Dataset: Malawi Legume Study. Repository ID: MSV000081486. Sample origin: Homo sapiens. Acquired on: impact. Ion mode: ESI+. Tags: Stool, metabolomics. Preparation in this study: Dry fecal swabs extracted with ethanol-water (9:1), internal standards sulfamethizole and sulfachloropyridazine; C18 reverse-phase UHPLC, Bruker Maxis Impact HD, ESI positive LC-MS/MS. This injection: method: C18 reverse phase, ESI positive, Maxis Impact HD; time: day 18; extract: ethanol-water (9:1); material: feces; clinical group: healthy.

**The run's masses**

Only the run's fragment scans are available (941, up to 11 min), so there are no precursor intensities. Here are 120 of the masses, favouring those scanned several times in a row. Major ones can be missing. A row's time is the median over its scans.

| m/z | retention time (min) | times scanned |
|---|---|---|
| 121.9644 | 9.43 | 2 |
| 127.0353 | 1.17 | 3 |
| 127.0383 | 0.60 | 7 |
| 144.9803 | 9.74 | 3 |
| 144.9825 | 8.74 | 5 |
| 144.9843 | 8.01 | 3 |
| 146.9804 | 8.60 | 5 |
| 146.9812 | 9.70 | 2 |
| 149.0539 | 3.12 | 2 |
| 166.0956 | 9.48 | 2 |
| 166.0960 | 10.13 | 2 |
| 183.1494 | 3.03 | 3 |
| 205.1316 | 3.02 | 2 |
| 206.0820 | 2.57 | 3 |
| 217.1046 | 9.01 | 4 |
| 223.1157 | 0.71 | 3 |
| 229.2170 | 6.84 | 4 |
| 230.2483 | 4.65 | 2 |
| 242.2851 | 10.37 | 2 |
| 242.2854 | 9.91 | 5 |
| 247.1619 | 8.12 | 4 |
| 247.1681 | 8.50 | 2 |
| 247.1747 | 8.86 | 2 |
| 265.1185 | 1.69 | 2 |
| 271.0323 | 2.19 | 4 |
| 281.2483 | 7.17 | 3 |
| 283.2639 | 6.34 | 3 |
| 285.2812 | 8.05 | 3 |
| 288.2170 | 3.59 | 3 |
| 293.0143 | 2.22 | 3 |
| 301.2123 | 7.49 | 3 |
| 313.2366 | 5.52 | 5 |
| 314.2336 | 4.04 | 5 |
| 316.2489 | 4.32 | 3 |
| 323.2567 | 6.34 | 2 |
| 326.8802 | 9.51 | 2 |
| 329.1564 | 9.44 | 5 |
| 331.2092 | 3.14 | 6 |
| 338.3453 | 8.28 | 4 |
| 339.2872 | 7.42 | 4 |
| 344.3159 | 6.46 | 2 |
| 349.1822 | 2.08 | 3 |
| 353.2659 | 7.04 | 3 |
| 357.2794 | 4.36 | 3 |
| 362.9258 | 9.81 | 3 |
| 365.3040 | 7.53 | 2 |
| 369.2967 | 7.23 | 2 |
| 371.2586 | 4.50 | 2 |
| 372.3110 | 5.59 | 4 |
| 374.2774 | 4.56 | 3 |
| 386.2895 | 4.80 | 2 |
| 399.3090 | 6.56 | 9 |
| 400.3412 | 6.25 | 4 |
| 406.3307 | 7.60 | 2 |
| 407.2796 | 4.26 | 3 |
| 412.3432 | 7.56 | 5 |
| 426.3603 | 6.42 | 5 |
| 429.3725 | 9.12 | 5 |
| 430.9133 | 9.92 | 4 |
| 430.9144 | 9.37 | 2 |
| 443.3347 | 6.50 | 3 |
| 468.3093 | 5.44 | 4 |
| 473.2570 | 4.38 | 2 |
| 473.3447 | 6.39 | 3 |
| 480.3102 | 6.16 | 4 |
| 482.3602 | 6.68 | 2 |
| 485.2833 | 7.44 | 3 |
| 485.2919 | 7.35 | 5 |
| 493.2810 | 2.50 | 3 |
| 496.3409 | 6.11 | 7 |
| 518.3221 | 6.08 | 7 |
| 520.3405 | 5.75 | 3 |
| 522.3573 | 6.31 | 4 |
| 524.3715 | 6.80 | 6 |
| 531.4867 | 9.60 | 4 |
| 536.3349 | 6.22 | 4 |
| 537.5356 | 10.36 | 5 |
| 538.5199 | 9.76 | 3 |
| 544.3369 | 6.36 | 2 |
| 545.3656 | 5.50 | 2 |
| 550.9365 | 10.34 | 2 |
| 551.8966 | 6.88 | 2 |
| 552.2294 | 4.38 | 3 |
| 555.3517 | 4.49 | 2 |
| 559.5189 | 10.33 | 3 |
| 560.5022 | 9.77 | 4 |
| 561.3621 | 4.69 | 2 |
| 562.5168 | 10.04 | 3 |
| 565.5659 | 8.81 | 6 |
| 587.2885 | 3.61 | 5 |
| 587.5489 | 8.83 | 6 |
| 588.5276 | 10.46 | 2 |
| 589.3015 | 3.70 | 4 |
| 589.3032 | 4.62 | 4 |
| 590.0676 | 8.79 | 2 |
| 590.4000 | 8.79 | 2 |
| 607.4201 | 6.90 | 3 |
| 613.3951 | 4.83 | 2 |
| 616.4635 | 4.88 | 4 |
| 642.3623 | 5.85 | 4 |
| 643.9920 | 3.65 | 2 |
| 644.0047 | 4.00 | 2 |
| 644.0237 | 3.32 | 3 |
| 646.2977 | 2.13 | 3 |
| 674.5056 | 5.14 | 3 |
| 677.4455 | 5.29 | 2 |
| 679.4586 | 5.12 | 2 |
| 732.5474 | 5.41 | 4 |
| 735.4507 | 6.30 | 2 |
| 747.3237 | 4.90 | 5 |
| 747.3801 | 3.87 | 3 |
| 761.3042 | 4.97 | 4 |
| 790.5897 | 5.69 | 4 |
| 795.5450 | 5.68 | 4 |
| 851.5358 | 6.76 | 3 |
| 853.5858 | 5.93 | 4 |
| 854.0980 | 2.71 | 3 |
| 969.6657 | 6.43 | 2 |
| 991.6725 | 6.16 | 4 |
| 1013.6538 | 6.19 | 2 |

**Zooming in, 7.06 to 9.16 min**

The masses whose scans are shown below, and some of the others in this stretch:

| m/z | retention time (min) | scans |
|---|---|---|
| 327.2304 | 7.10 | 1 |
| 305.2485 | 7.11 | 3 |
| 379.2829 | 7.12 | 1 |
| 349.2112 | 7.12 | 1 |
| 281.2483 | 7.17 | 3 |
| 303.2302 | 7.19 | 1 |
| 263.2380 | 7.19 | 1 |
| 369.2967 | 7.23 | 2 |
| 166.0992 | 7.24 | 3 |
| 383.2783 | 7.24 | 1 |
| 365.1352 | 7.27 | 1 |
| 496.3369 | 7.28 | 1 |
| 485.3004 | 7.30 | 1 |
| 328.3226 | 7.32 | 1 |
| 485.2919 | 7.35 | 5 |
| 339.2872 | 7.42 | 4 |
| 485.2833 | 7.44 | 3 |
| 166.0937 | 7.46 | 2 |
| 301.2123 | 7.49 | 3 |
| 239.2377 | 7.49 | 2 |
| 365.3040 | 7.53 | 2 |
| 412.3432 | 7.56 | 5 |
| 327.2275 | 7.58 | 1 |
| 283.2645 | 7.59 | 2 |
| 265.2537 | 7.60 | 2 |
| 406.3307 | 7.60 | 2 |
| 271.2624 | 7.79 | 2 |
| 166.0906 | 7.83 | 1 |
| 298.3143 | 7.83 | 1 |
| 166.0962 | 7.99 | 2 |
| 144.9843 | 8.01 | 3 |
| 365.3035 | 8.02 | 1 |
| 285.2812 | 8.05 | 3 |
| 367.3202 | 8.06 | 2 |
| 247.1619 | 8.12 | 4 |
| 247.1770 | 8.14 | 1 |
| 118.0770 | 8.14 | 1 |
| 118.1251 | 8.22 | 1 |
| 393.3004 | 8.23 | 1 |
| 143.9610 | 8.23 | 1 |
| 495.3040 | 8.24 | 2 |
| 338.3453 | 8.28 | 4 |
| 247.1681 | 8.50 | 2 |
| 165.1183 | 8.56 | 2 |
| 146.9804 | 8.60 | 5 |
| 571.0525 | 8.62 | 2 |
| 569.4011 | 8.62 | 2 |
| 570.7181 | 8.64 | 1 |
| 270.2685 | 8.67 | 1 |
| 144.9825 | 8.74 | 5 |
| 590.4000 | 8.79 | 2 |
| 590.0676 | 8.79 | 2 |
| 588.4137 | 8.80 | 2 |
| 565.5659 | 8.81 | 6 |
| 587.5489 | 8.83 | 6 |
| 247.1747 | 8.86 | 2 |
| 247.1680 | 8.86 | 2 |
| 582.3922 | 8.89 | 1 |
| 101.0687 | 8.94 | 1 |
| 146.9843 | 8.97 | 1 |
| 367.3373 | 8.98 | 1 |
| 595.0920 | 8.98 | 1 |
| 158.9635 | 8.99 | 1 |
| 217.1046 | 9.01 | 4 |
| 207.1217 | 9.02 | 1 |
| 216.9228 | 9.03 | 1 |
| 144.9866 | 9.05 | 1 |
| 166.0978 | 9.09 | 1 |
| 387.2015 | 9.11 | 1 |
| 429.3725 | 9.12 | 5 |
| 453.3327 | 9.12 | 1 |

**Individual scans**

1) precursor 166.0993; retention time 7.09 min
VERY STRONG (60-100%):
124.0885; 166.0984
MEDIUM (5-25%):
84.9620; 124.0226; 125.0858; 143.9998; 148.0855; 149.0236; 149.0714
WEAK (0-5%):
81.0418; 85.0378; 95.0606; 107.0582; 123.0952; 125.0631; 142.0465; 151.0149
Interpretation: Losses from the precursor: C2H2O to 124.0885. Low-mass fragments fit 95.0606 C5H7N2+.

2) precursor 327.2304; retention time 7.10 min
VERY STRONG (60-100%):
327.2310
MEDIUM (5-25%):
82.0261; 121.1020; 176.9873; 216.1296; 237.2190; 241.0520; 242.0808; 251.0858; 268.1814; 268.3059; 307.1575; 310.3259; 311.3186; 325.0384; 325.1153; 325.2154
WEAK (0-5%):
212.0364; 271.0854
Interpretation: Tentative composition C20H32NaO2+. This scan alone may not settle the call.

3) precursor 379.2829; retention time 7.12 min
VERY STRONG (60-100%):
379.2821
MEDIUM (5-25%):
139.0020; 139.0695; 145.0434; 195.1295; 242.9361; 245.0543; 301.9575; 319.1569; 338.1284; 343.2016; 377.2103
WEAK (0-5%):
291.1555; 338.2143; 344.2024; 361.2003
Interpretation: Tentative composition C23H39O4+. This scan alone may not settle the call.

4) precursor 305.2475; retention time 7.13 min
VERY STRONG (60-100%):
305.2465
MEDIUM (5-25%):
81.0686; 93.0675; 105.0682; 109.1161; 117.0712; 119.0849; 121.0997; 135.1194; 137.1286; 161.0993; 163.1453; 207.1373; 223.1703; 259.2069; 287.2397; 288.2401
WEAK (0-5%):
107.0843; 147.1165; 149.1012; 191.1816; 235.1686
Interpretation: Ion formula C20H33O2+; adduct and structure open. This scan alone may not settle the call.

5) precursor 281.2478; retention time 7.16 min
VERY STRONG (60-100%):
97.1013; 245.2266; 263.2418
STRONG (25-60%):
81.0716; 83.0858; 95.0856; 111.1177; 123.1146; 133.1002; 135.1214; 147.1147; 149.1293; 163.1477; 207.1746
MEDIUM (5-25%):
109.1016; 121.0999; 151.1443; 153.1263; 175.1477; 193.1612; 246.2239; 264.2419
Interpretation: Ion C18H33O2+, likely [M+H]+ of C18H32O2; structure open. Estimated probability 0.82.
Assigned peaks: m/z 245.2266 C18H29+ loss of 2 H2O | m/z 207.1746 C14H23O+ loss of C4H10O | m/z 163.1477 C12H19+ loss of C6H14O2 | m/z 153.1263 C10H17O+ loss of C8H16O | m/z 133.1002 C10H13+ | m/z 111.1177 C8H15+ loss of C10H18O2 | m/z 109.1016 C8H13+ loss of C10H20O2 | m/z 97.1013 C7H13+ loss of C11H20O2 | m/z 95.0856 C7H11+ loss of C11H22O2 | m/z 83.0858 C6H11+ loss of C12H22O2

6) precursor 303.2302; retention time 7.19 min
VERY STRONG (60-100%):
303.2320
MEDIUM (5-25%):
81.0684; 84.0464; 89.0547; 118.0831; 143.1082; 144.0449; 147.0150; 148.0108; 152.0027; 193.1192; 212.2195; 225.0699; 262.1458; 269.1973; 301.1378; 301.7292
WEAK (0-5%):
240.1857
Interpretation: Elutes with scan 5, and together they fit one molecule, C18H32O2, as [M+H]+ there and [M+Na]+ here. Without that clue: Tentative composition C20H31O2+. This scan alone may not settle the call.

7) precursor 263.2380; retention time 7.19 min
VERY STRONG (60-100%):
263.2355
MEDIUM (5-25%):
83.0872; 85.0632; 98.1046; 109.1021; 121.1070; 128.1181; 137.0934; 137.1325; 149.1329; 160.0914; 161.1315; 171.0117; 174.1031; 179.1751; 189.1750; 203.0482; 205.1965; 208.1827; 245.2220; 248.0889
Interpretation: Ion formula C18H31O+; adduct and structure open. This scan alone may not settle the call.

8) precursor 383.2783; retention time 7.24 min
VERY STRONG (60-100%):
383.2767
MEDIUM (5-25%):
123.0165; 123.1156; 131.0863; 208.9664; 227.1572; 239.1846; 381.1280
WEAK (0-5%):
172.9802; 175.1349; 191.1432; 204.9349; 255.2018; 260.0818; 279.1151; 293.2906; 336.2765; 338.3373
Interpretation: Tentative composition C22H39O5+. This scan alone may not settle the call.

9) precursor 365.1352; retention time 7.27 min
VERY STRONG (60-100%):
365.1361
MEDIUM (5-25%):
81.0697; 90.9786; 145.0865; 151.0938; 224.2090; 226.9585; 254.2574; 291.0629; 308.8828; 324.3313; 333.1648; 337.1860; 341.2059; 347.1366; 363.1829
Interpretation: Tentative composition C20H22NaO5+. This ion alone may not settle the call.

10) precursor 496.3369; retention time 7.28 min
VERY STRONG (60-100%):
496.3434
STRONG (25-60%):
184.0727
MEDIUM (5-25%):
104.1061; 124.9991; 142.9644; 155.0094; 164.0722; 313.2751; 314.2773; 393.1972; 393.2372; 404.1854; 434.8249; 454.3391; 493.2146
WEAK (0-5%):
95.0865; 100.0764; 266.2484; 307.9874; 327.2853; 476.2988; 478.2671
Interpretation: Tentative composition C24H51NO7P+. Estimated probability 0.73.
Assigned peaks: m/z 496.3434 precursor | m/z 393.2372 C19H38O6P+ loss of C5H13NO | m/z 313.2751 C19H37O3+ loss of C5H14NO4P | m/z 266.2484 C17H32NO+ | m/z 184.0727 C5H15NO4P+ | m/z 155.0094 C3H8O5P+ | m/z 124.9991 C2H6O4P+ | m/z 104.1061 C5H14NO+ | m/z 100.0764 C5H10NO+ | m/z 95.0865 C7H11+

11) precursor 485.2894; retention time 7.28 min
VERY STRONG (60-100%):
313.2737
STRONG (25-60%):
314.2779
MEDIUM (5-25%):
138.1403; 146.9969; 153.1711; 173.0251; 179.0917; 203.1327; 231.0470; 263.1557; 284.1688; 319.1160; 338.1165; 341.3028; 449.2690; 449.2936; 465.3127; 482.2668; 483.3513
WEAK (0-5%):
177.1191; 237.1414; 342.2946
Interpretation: Likely the lipid LPG 16:0 (C22H45O9P, [M+H]+). Estimated probability 0.74.
Assigned peaks: m/z 449.2690 C22H42O7P+ loss of 2 H2O | m/z 341.3028 C21H41O3+ loss of CH5O6P | m/z 319.1160 C10H24O9P+ loss of C12H22 | m/z 313.2737 C19H37O3+ loss of C3H9O6P | m/z 179.0917 C7H15O5+

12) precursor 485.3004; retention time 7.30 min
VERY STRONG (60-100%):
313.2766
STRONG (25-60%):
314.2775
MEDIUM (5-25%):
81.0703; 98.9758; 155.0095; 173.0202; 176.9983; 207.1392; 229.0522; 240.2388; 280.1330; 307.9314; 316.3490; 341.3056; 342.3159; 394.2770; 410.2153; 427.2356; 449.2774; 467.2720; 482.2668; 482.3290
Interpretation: Losses from the precursor: 2 H2O to 449.2774. Low-mass fragments fit 81.0703 C6H9+.

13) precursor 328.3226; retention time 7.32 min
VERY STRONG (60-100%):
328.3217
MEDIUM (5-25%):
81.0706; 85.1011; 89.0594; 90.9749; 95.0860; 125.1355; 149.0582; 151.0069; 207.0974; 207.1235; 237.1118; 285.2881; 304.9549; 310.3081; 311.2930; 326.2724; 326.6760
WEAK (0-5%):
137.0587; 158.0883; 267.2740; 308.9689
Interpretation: Ion formula C20H42NO2+; adduct and structure open.

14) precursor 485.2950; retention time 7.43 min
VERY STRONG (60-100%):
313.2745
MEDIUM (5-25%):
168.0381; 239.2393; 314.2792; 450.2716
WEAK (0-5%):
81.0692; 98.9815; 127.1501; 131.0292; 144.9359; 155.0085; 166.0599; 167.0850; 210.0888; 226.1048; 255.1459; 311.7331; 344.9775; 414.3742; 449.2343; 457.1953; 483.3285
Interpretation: Tentative composition C26H45O6S+. Estimated probability 0.80.
Candidates for C26H44O6S [M+H]+, with the chance of each: CCCCCCCCCCCCCCCC(=O)OCC(O)COS(=O)(=O)c1ccc(C)cc1, p=0.10 | other, p=0.90
Assigned peaks: m/z 313.2745 C19H37O3+ loss of C7H8O3S | m/z 167.0850 C13H11+

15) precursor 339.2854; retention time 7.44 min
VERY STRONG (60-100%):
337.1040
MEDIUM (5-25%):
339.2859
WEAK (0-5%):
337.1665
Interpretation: Tentative composition C19H40NaO3+. This ion alone may not settle the call. Much of the strong signal is not assigned to this ion.

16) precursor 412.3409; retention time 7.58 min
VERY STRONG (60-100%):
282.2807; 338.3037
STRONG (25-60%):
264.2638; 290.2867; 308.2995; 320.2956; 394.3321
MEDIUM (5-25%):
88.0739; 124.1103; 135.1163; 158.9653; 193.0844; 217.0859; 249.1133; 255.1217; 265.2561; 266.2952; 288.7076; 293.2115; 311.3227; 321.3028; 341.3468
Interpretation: Losses from the precursor: H2O to 394.3321.

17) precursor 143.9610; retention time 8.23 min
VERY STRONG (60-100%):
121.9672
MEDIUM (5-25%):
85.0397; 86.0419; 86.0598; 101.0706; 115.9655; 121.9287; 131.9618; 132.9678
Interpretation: Losses from the precursor: CO to 115.9655.

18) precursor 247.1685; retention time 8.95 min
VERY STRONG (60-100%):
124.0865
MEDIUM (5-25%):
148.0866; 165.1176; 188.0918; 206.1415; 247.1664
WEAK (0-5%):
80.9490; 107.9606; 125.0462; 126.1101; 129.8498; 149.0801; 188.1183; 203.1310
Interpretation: Tentative composition C12H19N6+. This scan alone may not settle the call. Estimated probability 0.75.
Assigned peaks: m/z 247.1664 precursor | m/z 206.1415 C10H16N5+ loss of C2H3N | m/z 188.0918 C9H10N5+ loss of C3H9N | m/z 148.0866 C8H10N3+ loss of C4H9N3 | m/z 124.0865 C6H10N3+ loss of C6H9N3

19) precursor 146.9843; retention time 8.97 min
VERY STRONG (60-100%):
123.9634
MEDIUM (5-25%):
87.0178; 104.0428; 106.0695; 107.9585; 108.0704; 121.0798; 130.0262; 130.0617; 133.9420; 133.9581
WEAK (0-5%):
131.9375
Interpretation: Likely inorganic or metal-containing ion. Estimated probability 0.80.

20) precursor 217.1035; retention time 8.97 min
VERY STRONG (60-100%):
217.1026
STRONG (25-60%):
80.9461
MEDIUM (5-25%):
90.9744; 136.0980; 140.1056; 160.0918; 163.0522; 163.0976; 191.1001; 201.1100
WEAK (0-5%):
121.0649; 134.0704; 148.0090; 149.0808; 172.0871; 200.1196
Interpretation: Likely inorganic or metal-containing ion. This scan alone may not settle the call. Estimated probability 0.76.

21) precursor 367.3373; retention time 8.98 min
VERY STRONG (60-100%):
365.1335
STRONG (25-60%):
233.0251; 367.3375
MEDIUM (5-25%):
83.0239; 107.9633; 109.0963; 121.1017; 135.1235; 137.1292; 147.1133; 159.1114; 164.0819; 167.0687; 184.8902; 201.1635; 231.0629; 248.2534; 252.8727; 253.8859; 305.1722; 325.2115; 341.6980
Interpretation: Tentative composition C27H43+. This scan alone may not settle the call. Much of the strong signal is not assigned to this ion.

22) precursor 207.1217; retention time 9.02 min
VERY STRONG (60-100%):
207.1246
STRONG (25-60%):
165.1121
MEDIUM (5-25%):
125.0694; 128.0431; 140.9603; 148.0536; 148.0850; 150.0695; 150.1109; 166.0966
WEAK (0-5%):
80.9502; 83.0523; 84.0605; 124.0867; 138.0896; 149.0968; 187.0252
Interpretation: Losses from the precursor: C2H2O to 165.1121.

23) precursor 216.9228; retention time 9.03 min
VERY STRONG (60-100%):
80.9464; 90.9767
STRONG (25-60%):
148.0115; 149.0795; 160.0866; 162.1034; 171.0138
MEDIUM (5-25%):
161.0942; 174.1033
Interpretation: Reads as salt cluster ion (C2O2ClF3Na3+). This scan alone may not settle the call. Estimated probability 0.95.

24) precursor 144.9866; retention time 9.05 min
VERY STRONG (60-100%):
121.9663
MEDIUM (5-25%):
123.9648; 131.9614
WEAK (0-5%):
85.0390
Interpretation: Likely inorganic or metal-containing ion. Estimated probability 0.80.

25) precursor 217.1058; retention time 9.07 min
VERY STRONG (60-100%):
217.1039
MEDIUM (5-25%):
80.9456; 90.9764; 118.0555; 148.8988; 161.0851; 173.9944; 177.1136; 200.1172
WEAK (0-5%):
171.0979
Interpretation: Likely inorganic or metal-containing ion. This scan alone may not settle the call. Estimated probability 0.77.

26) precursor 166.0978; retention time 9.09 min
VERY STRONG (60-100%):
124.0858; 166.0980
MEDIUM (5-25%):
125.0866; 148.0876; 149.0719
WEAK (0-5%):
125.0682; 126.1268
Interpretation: Ion C8H12N3O+, likely [M+H]+ of C8H11N3O; structure open. Estimated probability 0.87.
Candidates for C8H11N3O [M+H]+, with the chance of each: N-(2,5-dimethylpyrimidin-4-yl)acetamide, CC(=O)Nc1nc(C)ncc1C (in silico), p=0.09 | CC(=O)Nc1cnc(C)nc1C (in silico), p=0.04 | CC(=O)Nc1nc(C)cnc1C (in silico), p=0.04 | other, p=0.83
Assigned peaks: m/z 166.0980 precursor | m/z 149.0719 C8H9N2O+ loss of NH3 | m/z 148.0876 C8H10N3+ loss of H2O | m/z 124.0858 C6H10N3+ loss of C2H2O

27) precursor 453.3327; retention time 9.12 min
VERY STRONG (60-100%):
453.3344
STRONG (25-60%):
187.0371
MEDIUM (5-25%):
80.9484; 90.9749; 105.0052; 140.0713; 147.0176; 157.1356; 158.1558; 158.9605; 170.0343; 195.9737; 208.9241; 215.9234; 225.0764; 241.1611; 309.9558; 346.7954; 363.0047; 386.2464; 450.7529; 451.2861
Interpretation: Tentative composition C30H45O3+. This scan alone may not settle the call.

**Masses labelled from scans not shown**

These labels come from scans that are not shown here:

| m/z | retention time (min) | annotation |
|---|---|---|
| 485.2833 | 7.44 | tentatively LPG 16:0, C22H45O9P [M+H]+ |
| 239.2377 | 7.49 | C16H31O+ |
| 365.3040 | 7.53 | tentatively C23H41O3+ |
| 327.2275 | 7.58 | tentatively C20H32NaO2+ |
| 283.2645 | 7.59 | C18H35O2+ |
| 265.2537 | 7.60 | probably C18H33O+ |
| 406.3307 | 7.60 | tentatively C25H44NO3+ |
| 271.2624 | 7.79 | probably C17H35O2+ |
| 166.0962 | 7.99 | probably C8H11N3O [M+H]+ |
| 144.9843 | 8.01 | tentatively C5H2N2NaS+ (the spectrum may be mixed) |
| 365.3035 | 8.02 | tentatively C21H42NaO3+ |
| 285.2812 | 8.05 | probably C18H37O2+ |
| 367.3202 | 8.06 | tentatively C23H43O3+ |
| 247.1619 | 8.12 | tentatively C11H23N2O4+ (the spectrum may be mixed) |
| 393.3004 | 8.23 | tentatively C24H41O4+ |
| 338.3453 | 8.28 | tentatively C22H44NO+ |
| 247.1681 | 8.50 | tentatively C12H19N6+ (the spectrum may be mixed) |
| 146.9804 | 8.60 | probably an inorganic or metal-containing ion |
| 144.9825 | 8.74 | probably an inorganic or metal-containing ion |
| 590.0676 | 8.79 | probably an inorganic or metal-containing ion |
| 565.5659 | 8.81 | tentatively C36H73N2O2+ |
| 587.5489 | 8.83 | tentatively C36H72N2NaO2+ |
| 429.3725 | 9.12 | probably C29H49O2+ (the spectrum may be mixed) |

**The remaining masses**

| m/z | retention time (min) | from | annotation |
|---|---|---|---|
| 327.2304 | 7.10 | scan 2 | tentatively C20H32NaO2+ |
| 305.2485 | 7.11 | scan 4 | probably C20H33O2+ |
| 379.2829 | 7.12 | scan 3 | tentatively C23H39O4+ |
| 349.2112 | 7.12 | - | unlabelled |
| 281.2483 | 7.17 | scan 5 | probably C18H32O2 [M+H]+ |
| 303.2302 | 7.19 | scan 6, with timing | tentatively C20H31O2+, though it may just be [M+Na]+ of the molecule that gives 281.2483 (C18H32O2) |
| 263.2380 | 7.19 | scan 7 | probably C18H31O+ |
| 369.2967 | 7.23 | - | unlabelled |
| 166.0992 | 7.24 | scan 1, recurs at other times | unlabelled (perhaps background, or a peak's tail) |
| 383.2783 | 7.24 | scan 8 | tentatively C22H39O5+ |
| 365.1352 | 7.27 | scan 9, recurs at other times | tentatively C20H22NaO5+ (perhaps background, or a peak's tail) |
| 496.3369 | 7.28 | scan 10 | tentatively C24H51NO7P+ |
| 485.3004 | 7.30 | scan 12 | unlabelled |
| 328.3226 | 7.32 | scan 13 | probably C20H42NO2+ |
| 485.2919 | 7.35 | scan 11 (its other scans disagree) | likely LPG 16:0, C22H45O9P [M+H]+ |
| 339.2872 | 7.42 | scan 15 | tentatively C19H40NaO3+ (the spectrum may be mixed) |
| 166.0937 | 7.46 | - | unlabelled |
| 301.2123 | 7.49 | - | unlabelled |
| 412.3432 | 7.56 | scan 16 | unlabelled |
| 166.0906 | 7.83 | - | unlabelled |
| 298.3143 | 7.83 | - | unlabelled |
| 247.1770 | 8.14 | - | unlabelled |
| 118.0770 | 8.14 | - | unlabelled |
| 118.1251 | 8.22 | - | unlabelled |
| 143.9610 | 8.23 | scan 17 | unlabelled |
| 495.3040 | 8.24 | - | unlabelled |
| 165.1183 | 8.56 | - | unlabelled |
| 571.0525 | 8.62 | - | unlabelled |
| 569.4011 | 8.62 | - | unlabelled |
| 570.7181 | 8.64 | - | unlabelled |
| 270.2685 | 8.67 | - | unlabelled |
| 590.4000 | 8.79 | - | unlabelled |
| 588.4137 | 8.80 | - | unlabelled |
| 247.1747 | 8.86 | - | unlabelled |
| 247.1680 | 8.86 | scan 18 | tentatively C12H19N6+ |
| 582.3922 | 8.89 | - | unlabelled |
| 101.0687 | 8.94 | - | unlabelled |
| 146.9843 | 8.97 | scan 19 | probably an inorganic or metal-containing ion |
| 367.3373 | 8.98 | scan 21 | tentatively C27H43+ (the spectrum may be mixed) |
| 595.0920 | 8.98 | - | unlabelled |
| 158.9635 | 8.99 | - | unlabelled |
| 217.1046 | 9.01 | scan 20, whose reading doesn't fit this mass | unlabelled |
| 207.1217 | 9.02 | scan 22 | unlabelled |
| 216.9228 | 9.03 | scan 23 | probably a salt cluster ion |
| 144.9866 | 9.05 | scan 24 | probably an inorganic or metal-containing ion |
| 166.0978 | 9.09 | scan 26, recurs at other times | probably C8H11N3O [M+H]+ (perhaps background, or a peak's tail) |
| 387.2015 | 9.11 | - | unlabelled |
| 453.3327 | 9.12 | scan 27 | tentatively C30H45O3+ |